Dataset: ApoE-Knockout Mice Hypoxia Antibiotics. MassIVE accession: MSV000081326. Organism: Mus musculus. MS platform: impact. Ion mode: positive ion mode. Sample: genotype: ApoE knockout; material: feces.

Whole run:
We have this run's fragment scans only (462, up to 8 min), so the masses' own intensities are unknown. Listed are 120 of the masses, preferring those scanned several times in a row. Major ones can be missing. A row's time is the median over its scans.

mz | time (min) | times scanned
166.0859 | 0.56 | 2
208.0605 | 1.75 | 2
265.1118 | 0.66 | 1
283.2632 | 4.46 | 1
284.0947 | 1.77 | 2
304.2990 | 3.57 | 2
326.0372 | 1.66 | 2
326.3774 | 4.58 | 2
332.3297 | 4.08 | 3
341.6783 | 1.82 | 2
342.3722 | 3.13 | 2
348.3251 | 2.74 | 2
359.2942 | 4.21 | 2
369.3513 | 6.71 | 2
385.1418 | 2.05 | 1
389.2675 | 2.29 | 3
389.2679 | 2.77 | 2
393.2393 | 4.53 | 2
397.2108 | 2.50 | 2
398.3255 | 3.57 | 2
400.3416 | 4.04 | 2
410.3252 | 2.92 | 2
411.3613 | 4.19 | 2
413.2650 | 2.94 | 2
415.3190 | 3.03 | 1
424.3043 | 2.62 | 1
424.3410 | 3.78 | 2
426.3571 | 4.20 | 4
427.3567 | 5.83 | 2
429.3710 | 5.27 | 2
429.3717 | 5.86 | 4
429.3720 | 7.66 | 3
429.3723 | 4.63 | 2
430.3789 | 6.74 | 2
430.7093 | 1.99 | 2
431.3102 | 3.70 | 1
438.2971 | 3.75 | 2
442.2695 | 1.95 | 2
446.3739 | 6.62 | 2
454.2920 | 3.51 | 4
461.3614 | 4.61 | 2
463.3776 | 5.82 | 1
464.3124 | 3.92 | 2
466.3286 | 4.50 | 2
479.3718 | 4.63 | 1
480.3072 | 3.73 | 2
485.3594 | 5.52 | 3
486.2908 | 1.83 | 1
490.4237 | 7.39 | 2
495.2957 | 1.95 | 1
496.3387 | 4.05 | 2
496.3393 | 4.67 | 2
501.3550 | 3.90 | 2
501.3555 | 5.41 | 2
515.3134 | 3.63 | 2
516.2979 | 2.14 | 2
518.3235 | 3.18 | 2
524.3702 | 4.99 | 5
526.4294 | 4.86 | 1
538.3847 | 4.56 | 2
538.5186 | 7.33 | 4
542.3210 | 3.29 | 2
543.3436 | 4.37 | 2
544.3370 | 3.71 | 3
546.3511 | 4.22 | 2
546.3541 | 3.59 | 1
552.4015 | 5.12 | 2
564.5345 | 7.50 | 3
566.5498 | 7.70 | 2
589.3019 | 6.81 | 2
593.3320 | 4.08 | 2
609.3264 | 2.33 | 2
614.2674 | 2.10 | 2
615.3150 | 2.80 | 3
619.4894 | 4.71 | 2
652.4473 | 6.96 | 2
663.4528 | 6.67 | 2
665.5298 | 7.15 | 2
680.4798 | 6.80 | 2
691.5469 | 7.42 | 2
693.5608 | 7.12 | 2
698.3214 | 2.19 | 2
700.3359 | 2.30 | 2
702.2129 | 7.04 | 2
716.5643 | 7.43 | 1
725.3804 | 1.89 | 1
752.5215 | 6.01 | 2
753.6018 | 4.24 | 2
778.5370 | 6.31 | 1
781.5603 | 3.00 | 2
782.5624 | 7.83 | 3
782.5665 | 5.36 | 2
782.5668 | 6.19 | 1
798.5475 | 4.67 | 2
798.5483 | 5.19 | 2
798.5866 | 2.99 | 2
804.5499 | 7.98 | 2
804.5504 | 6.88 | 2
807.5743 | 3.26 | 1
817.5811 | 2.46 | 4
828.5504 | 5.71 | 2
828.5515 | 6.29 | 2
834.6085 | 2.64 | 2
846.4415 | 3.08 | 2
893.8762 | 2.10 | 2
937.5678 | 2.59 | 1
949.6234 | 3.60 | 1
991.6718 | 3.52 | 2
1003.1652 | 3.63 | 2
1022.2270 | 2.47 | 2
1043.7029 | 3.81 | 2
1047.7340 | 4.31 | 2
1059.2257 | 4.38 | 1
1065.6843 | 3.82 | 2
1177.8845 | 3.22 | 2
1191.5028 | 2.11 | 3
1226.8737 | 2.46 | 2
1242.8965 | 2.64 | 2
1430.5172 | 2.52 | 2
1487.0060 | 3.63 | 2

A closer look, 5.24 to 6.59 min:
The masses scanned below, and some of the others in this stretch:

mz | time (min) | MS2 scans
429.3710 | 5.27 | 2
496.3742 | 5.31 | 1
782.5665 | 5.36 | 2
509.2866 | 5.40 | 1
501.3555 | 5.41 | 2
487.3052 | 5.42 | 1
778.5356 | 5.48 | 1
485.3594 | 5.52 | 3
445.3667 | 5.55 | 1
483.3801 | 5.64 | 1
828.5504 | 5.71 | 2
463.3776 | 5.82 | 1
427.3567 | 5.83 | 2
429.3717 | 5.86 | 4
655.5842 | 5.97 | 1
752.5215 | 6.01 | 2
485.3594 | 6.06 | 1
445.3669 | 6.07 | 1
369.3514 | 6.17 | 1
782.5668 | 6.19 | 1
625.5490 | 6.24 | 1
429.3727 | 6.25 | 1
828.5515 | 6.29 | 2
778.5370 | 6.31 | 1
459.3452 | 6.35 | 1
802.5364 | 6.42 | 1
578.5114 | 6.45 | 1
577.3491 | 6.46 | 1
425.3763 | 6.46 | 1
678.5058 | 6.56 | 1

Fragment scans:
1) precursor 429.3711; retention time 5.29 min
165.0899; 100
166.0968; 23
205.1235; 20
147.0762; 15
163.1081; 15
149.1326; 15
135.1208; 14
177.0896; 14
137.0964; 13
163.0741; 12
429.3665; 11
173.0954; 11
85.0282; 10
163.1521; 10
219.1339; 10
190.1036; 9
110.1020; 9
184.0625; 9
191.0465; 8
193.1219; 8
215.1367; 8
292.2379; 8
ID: Ion formula probably C29H49O2+.
Fragment ions: 85.0282 C4H5O2+; 137.0964 C9H13O+; 149.1326 C11H17+; 163.0741 C10H11O2+; 165.0899 C10H13O2+; 173.0954 C12H13O+; 177.0896 C11H13O2+; 193.1219 C12H17O2+; 429.3665 C29H49O2+ precursor

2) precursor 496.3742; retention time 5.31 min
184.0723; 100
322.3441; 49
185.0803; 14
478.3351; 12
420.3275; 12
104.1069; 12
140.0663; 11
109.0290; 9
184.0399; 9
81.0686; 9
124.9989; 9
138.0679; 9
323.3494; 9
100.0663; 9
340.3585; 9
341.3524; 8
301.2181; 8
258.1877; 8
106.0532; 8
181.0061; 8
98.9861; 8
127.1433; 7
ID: A weak lead: PC O-17:0, C25H54NO6P, [M+H]+.
Fragment ions: 81.0686 C6H9+; 104.1069 C5H14NO+; 124.9989 C2H6O4P+; 184.0723 C5H15NO4P+; 322.3441 C22H44N+

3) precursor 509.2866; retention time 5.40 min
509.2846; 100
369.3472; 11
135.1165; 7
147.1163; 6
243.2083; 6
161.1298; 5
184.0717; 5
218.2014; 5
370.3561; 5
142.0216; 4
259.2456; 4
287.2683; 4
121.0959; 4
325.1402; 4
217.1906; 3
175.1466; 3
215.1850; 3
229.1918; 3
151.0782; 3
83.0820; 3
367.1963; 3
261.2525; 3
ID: Fragments with one fitting formula: 147.1163 C11H15+, 135.1165 C10H15+, 121.0959 C4H13N2O2+. No formula scored well. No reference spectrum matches.

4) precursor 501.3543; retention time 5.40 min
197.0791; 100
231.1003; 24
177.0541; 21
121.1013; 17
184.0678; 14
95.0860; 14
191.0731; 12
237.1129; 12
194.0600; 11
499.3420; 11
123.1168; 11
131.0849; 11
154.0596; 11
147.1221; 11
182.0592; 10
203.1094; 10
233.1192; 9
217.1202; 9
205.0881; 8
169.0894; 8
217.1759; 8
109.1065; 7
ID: Fragments with one fitting formula: 131.0849 C10H11+, 123.1168 C9H15+. No formula scored well. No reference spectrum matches.

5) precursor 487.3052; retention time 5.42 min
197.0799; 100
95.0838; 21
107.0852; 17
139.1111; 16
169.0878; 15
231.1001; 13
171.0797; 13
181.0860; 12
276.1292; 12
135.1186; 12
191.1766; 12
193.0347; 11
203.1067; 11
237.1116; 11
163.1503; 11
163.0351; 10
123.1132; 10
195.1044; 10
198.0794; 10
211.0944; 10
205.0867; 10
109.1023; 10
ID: Ion formula probably C29H43O6+.
Fragment ions: 107.0852 C8H11+; 139.1111 C9H15O+; 171.0797 C12H11O+; 181.0860 C10H13O3+; 197.0799 C10H13O4+; 203.1067 C13H15O2+; 231.1001 C14H15O3+; 237.1116 C13H17O4+

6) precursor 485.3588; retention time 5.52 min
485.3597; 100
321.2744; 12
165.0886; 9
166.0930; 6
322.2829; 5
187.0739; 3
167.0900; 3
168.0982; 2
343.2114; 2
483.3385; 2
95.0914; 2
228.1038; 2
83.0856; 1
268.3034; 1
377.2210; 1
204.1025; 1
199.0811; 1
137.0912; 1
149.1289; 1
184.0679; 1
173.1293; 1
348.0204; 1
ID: Ion formula probably C29H50NaO4+. Another ion of the same compound would help confirm this.
Fragment ions: 83.0856 C6H11+; 165.0886 C8H14NaO2+; 187.0739 C12H11O2+; 321.2744 C19H38NaO2+; 485.3597 C29H50NaO4+ precursor

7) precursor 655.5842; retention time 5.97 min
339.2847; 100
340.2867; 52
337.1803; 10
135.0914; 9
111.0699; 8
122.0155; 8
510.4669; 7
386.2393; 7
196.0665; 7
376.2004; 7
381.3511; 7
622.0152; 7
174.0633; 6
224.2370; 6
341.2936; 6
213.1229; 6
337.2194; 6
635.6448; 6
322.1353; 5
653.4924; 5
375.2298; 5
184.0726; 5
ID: Ion formula probably C38H80NaO6+. A better scan would help confirm this.
Fragment ions: 339.2847 C19H40NaO3+

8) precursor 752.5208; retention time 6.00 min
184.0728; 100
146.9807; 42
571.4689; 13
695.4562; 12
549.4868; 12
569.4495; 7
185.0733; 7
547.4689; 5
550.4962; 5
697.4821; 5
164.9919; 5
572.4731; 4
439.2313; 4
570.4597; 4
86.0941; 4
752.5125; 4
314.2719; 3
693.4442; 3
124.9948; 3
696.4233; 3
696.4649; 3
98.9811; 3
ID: Likely formula C42H74NO8P ([M+H]+, ion C42H75NO8P+). A better scan would help confirm this.
Fragment ions: 184.0728 C5H15NO4P+; 547.4689 C35H63O4+; 549.4868 C35H65O4+; 550.4962 C38H64NO+; 569.4495 C30H66O7P+; 571.4689 C37H63O4+; 752.5125 C42H75NO8P+ precursor

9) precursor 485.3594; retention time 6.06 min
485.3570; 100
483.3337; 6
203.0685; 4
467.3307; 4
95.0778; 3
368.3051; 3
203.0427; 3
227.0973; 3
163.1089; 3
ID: Composition C29H50NaO4+; not identified further. Another ion of the same compound would help confirm this.

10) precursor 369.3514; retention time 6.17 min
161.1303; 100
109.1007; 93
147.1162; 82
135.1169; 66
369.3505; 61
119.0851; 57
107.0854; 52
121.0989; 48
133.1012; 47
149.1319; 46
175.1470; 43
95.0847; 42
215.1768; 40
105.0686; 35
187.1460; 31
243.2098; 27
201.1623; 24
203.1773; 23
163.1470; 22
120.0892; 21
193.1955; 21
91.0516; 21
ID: Composition C27H45+; not identified further. Class: Steroids and steroid derivatives.
Fragment ions: 95.0847 C7H11+; 105.0686 C8H9+; 107.0854 C8H11+; 109.1007 C8H13+; 119.0851 C9H11+; 133.1012 C10H13+; 135.1169 C10H15+; 147.1162 C11H15+; 149.1319 C11H17+; 163.1470 C12H19+; 175.1470 C13H19+; 201.1623 C15H21+; 243.2098 C18H27+; 369.3505 C27H45+ precursor
Candidates, with the chance of each: CC(C)CCCC(C)C1CCC2C3C=CC4=CCCCC4(C)C3CCC12C as [M+H]+, p=0.05; Cholesta-3,5-diene, CC(C)CCCC(C)C1CCC2C3CC=C4C=CCCC4(C)C3CCC12C as [M+H]+, p=0.04; CC(C)CCCC(C)C1CCC2C3C(O)CC4=CCCCC4(C)C3CCC12C as [M+H-H2O]+, p=0.04; something else, p=0.87

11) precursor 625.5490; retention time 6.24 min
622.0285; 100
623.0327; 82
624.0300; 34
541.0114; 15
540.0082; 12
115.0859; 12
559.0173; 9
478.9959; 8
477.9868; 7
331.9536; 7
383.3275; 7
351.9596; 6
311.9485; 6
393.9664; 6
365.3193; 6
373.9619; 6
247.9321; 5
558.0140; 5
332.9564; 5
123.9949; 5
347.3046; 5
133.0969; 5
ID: Composition C37H73N2O5+; not identified further. Some main peaks are unassigned, so the spectrum may be mixed.

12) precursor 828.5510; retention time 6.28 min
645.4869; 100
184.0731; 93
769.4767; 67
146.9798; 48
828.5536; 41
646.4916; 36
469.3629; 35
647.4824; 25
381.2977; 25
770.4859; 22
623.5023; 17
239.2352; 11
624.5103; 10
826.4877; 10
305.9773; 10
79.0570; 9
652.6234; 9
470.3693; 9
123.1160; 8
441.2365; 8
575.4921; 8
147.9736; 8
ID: Ion formula probably C46H80NNaO8P+.
Fragment ions: 123.1160 C9H15+; 239.2352 C16H31O+; 381.2977 C23H41O4+; 623.5023 C41H67O4+; 645.4869 C43H65O4+; 769.4767 C43H71NaO8P+ (loss of C3H9N); 828.5536 C46H80NNaO8P+ precursor

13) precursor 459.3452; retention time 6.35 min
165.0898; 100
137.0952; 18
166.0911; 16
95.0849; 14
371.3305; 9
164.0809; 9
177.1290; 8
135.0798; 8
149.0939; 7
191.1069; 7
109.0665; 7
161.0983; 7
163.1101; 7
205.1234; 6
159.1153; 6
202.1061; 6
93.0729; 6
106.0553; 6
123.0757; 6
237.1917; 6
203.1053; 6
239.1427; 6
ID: Likely formula C29H46O4 ([M+H]+, ion C29H47O4+).
Fragment ions: 95.0849 C7H11+; 135.0798 C9H11O+; 137.0952 C9H13O+; 159.1153 C12H15+; 163.1101 C11H15O+; 165.0898 C10H13O2+; 203.1053 C13H15O2+; 239.1427 C17H19O+; 371.3305 C26H43O+ (loss of C3H4O3)

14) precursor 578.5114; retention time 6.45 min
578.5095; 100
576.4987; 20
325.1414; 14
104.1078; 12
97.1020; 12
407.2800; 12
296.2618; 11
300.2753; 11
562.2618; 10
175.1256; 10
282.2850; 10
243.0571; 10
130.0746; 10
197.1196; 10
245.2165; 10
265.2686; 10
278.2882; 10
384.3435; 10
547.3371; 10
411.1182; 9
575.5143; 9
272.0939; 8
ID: Ion formula probably C34H69NNaO4+. Another ion of the same compound would help confirm this.

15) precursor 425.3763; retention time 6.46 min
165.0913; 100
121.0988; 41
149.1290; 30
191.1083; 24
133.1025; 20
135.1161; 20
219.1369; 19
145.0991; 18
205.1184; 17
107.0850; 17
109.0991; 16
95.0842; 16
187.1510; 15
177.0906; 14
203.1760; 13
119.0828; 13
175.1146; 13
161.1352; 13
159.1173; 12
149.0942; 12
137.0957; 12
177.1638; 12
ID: Ion formula probably C30H49O+. A better scan would help confirm this. Some main peaks are unassigned, so the spectrum may be mixed.

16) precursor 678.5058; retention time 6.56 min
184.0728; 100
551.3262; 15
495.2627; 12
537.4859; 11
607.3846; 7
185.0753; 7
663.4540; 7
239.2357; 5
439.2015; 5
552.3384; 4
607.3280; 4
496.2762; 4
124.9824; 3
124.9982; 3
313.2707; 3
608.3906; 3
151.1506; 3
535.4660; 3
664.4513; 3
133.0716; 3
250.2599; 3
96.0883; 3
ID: Composition C36H73NO8P+; not identified further. A better scan would help confirm this.
Fragment ions: 184.0728 C5H15NO4P+; 239.2357 C16H31O+; 537.4859 C34H65O4+

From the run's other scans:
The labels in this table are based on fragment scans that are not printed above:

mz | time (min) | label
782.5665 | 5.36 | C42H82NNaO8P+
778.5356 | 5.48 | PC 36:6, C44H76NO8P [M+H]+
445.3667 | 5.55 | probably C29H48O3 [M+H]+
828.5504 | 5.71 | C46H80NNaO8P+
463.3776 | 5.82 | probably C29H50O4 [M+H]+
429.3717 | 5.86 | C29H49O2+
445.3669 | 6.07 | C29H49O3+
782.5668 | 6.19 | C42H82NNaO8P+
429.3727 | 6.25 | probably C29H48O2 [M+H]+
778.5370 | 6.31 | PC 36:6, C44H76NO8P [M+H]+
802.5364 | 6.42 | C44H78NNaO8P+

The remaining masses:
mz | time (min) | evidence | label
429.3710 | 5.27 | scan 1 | tentatively C29H49O2+
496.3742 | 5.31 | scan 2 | tentatively PC O-17:0, C25H54NO6P [M+H]+
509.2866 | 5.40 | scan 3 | not assigned
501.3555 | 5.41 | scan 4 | not assigned
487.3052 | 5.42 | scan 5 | tentatively C29H43O6+
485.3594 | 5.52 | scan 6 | tentatively C29H50NaO4+
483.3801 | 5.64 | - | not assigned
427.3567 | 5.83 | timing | probably [M+H-2H2O]+ of the molecule that gives 463.3776 (C29H50O4)
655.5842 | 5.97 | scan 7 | tentatively C38H80NaO6+
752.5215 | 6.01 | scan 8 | probably C42H74NO8P [M+H]+
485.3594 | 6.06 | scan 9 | probably C29H50NaO4+
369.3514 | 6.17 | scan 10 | C27H45+
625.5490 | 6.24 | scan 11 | probably C37H73N2O5+ (the spectrum may be mixed)
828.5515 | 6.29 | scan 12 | tentatively C46H80NNaO8P+
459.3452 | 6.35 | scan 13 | probably C29H46O4 [M+H]+
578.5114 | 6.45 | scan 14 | tentatively C34H69NNaO4+
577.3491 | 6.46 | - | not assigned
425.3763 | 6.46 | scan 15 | tentatively C30H49O+ (the spectrum may be mixed)
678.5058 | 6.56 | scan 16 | probably C36H73NO8P+

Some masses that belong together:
- At 5.82 min, 2 masses probably come from one molecule, C29H50O4: 463.3776 [M+H]+ and 427.3567 [M+H-2H2O]+.